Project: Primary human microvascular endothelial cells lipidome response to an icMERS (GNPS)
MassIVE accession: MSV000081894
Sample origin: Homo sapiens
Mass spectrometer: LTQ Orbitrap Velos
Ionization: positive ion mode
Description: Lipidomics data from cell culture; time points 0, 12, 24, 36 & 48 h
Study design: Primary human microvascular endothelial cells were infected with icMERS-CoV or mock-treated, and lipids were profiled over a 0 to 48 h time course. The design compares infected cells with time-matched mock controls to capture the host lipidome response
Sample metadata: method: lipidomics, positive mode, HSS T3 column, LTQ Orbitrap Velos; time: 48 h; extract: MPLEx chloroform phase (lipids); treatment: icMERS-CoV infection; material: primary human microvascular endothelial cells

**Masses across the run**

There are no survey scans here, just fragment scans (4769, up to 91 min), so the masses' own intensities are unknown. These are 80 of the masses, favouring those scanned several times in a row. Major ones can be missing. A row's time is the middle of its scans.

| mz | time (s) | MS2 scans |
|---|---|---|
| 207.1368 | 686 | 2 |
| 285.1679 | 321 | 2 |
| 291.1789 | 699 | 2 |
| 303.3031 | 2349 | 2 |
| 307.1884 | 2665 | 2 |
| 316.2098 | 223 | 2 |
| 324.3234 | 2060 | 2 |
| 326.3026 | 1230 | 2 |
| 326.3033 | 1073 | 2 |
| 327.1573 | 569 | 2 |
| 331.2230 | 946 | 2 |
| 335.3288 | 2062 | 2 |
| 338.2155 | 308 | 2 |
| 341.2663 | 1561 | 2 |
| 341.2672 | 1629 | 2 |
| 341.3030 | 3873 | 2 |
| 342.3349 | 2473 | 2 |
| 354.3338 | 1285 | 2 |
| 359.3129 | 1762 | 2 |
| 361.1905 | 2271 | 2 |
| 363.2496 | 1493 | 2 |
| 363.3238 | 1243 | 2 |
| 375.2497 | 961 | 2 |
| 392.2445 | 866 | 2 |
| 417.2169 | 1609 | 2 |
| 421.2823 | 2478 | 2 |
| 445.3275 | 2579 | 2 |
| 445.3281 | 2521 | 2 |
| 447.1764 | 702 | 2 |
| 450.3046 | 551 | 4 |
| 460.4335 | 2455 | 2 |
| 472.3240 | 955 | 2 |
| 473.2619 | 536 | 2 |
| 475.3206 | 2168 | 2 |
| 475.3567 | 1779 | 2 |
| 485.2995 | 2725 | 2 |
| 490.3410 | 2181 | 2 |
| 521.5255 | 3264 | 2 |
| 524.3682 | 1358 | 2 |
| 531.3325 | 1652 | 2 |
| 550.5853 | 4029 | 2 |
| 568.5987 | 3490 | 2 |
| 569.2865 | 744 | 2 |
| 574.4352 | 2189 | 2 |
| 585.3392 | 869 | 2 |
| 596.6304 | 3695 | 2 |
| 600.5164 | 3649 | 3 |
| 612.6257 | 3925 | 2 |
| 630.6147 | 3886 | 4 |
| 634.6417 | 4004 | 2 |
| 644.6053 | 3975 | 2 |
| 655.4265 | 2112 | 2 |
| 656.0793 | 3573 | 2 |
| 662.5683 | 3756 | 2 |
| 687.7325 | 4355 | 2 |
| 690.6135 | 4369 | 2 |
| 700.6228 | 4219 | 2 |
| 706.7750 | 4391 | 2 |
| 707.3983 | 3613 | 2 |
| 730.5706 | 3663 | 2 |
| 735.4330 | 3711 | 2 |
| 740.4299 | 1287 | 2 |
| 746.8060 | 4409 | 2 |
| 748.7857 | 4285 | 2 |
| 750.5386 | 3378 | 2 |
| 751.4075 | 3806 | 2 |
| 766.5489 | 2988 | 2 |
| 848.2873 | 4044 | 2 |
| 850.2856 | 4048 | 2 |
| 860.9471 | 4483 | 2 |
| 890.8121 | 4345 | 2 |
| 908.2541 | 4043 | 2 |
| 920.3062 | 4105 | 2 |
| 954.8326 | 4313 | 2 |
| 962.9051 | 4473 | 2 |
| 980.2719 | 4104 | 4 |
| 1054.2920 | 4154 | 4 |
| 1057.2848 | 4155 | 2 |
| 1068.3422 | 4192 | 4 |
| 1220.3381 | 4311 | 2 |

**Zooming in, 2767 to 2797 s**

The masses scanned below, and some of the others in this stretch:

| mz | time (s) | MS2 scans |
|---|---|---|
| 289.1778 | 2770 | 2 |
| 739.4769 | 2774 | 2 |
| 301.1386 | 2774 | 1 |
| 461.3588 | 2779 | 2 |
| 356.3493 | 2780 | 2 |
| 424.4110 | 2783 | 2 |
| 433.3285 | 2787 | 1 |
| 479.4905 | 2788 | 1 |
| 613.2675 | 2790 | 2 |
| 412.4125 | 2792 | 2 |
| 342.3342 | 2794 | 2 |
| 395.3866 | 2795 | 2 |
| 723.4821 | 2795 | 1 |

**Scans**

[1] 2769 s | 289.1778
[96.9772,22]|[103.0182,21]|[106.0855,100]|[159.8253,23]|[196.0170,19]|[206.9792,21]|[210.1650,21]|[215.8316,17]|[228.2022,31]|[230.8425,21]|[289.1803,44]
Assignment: Best ion formula, uncertain: C18H25O3+. A better scan would help confirm this.

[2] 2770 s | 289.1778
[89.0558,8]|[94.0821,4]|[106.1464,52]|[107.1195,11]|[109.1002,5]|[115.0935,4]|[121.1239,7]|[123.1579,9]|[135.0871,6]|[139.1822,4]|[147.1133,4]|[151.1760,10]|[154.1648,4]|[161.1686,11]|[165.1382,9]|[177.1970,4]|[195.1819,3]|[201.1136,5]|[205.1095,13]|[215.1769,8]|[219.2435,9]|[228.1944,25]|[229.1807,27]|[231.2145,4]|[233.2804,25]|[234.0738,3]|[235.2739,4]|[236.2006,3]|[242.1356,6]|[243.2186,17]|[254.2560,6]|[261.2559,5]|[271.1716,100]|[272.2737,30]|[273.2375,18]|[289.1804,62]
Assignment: By mass alone: 165.1382 C10H17N2+, 109.1002 C8H13+.

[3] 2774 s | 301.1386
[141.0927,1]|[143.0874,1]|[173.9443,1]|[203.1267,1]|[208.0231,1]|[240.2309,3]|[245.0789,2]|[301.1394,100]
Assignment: Best ion formula, uncertain: C16H22NaO4+. A better scan would help confirm this.

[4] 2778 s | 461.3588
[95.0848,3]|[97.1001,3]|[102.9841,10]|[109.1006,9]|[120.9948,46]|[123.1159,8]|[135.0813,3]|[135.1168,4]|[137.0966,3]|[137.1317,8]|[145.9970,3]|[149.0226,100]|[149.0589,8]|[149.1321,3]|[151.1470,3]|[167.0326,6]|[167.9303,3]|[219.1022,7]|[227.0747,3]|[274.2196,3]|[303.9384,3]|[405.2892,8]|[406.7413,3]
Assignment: Best ion formula, uncertain: C29H49O4+. The call may need more than this one scan. Confidence 0.53.
Assigned peaks: m/z 109.1006 C8H13+ | m/z 123.1159 C9H15+ | m/z 135.1168 C10H15+ | m/z 137.1317 C10H17+ | m/z 149.0226 C8H5O3+ | m/z 149.0589 C9H9O2+ | m/z 167.0326 C8H7O4+
Ranked candidates for C29H48O4 [M+H]+: 1-O-decyl 2-O-undecyl benzene-1,2-dicarboxylate, CCCCCCCCCCCOC(=O)c1ccccc1C(=O)OCCCCCCCCCC, p=0.15 | 2-henicosoxycarbonylbenzoic acid, CCCCCCCCCCCCCCCCCCCCCOC(=O)c1ccccc1C(=O)O, p=0.05 | none of these, p=0.80

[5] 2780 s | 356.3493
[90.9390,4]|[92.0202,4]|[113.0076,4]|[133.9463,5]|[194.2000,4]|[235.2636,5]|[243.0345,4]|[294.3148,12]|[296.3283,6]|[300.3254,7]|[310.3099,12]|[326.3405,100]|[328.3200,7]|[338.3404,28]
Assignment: Ion formula C22H46NO2+; adduct and structure open. Confidence 0.99.
Assigned peaks: m/z 294.3148 C20H40N+ (C2H6O2 lost) | m/z 300.3254 C19H42NO+ (C3H4O lost) | m/z 310.3099 C20H40NO+ (C2H6O lost) | m/z 326.3405 C21H44NO+ (CH2O lost) | m/z 328.3200 C20H42NO2+ (C2H4 lost) | m/z 338.3404 C22H44NO+ (H2O lost)

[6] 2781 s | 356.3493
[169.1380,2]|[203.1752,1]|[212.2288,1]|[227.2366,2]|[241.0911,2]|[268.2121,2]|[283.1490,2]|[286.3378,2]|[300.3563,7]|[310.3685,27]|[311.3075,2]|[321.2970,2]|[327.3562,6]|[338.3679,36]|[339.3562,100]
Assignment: Ion formula C22H46NO2+; adduct and structure open. A better scan would help confirm this. Much of the strong signal is not assigned to this ion.

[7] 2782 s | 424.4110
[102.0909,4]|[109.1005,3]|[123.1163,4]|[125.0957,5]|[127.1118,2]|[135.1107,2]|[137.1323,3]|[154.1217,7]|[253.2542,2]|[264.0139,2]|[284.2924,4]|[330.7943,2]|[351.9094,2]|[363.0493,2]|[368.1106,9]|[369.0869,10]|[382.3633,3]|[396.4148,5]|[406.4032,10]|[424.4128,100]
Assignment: By mass alone: 154.1217 C9H16NO+, 137.1323 C10H17+, 125.0957 C8H13O+, 123.1163 C9H15+, 109.1005 C8H13+, 102.0909 C5H12NO+.

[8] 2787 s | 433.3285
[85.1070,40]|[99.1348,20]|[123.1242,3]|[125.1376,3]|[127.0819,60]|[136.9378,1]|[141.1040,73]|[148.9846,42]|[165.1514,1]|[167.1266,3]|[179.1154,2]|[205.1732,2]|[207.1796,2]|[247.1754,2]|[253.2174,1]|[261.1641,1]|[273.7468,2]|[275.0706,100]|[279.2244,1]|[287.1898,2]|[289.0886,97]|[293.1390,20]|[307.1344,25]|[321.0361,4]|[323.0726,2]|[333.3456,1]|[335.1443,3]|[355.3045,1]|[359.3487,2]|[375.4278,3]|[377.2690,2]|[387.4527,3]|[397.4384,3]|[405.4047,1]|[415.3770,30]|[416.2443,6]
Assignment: Best ion formula, uncertain: C27H45O4+. A better scan would help confirm this. Much of the strong signal is not assigned to this ion.

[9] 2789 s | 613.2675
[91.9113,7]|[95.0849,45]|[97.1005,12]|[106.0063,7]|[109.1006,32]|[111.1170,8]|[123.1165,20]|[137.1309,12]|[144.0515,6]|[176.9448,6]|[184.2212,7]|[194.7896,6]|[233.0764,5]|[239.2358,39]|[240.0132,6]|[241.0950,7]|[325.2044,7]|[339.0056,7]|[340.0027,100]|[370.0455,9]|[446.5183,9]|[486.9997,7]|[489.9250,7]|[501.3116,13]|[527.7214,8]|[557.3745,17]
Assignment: By mass alone: 123.1165 C9H15+, 111.1170 C8H15+, 109.1006 C8H13+, 97.1005 C7H13+, 95.0849 C7H11+.

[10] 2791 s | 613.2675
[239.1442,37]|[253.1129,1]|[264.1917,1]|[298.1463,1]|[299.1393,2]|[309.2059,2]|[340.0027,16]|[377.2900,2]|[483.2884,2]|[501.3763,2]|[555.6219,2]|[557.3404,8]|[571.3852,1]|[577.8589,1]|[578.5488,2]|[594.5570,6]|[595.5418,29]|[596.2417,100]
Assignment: Losses from the precursor: NH3 to 596.2417. Candidate ion formulas, none certain: C34H40F3N2O3S+, score 0.14.

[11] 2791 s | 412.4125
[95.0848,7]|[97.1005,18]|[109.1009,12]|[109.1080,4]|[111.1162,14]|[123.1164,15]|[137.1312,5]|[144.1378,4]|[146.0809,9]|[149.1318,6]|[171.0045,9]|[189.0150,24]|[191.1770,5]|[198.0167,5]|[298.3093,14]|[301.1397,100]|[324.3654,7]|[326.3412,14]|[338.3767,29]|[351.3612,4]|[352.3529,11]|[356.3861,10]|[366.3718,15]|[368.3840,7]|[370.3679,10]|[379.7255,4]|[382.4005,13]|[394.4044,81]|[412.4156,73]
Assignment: Losses from the precursor: C2H6O to 366.3718. By mass alone: 149.1318 C11H17+, 146.0809 C6H12NO3+, 123.1164 C9H15+, 111.1162 C8H15+, 109.1009 C8H13+, 97.1005 C7H13+, 95.0848 C7H11+.

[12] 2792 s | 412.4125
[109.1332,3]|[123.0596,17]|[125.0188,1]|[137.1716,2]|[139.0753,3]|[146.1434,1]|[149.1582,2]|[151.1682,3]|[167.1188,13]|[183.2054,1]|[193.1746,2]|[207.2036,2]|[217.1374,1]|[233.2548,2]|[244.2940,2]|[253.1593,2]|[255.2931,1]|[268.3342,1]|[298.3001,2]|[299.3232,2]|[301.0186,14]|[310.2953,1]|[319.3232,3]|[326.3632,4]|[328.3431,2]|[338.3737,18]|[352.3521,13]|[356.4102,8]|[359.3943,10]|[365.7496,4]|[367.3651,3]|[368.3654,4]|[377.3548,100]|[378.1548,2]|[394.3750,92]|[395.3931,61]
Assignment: Best ion formula, uncertain: C26H54NO2+. A better scan would help confirm this. Much of the strong signal is not assigned to this ion.

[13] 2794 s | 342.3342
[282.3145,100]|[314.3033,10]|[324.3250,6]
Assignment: C21H44NO2+; most likely C21H43NO2 as [M+H]+. No structure assigned. Confidence 0.85.
Assigned peaks: m/z 282.3145 C19H40N+ (C2H4O2 lost) | m/z 314.3033 C19H40NO2+ (C2H4 lost) | m/z 324.3250 C21H42NO+ (H2O lost)
Ranked candidates for C21H43NO2 [M+H]+: 3-(octadecylamino)propanoic acid, CCCCCCCCCCCCCCCCCCNCCC(=O)O, p=0.28 | none of these, p=0.72

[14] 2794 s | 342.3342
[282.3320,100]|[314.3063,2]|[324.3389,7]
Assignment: Best ion formula, uncertain: C21H44NO2+. Much of the strong signal is not assigned to this ion.

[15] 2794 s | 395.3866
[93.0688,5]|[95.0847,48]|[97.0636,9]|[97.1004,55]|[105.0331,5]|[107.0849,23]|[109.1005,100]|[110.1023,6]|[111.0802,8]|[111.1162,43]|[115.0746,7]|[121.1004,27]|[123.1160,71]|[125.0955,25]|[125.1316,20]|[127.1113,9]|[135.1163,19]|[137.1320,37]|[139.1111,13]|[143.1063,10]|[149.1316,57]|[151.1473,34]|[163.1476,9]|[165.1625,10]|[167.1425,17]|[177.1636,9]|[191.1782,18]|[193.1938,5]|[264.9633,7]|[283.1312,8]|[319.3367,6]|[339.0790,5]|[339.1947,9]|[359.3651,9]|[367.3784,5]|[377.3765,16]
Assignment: C26H51O2+; most likely C26H50O2 as [M+H]+. No structure assigned. Confidence 0.77.
Assigned peaks: m/z 93.0688 C7H9+ | m/z 95.0847 C7H11+ | m/z 97.0636 C6H9O+ | m/z 97.1004 C7H13+ | m/z 107.0849 C8H11+ | m/z 109.1005 C8H13+ | m/z 111.0802 C7H11O+ | m/z 111.1162 C8H15+ | m/z 115.0746 C6H11O2+ | m/z 121.1004 C9H13+ | m/z 123.1160 C9H15+ | m/z 125.0955 C8H13O+ | m/z 125.1316 C9H17+ | m/z 127.1113 C8H15O+ | m/z 135.1163 C10H15+ | m/z 137.1320 C10H17+ | m/z 139.1111 C9H15O+ | m/z 143.1063 C8H15O2+ | m/z 149.1316 C11H17+ | m/z 151.1473 C11H19+ | m/z 163.1476 C12H19+ | m/z 165.1625 C12H21+ | m/z 167.1425 C11H19O+ | m/z 177.1636 C13H21+ | m/z 191.1782 C14H23+ | m/z 193.1938 C14H25+ | m/z 359.3651 C26H47+ (2 H2O lost) | m/z 377.3765 C26H49O+ (H2O lost)

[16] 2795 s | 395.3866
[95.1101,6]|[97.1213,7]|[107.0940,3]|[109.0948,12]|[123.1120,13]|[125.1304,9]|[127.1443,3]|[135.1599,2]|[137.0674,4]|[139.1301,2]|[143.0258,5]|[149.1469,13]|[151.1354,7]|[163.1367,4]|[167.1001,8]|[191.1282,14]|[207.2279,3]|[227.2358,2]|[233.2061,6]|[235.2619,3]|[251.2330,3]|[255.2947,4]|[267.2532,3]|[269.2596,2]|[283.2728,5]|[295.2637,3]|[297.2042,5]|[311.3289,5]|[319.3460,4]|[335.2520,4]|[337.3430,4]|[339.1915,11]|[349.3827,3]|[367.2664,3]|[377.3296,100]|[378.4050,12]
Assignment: Ion formula C26H51O2+; adduct and structure open. A better scan would help confirm this. Much of the strong signal is not assigned to this ion.

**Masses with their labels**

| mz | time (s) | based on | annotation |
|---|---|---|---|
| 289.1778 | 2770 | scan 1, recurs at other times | tentatively C18H25O3+ (perhaps background, or a peak's tail) |
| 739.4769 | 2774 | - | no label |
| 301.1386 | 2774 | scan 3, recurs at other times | tentatively C16H22NaO4+ (perhaps background, or a peak's tail) |
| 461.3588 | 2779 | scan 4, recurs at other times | tentatively C29H49O4+ (perhaps background, or a peak's tail) |
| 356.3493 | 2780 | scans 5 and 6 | C22H46NO2+ |
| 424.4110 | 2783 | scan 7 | no label |
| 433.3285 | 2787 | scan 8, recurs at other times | tentatively C27H45O4+ (the spectrum may be mixed) (perhaps background, or a peak's tail) |
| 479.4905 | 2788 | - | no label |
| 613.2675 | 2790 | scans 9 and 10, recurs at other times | no label (perhaps background, or a peak's tail) |
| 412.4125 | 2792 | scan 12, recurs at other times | tentatively C26H54NO2+ (the spectrum may be mixed) (perhaps background, or a peak's tail) |
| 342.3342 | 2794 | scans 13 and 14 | probably C21H43NO2 [M+H]+ |
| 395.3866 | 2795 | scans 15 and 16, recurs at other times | probably C26H50O2 [M+H]+ (perhaps background, or a peak's tail) |
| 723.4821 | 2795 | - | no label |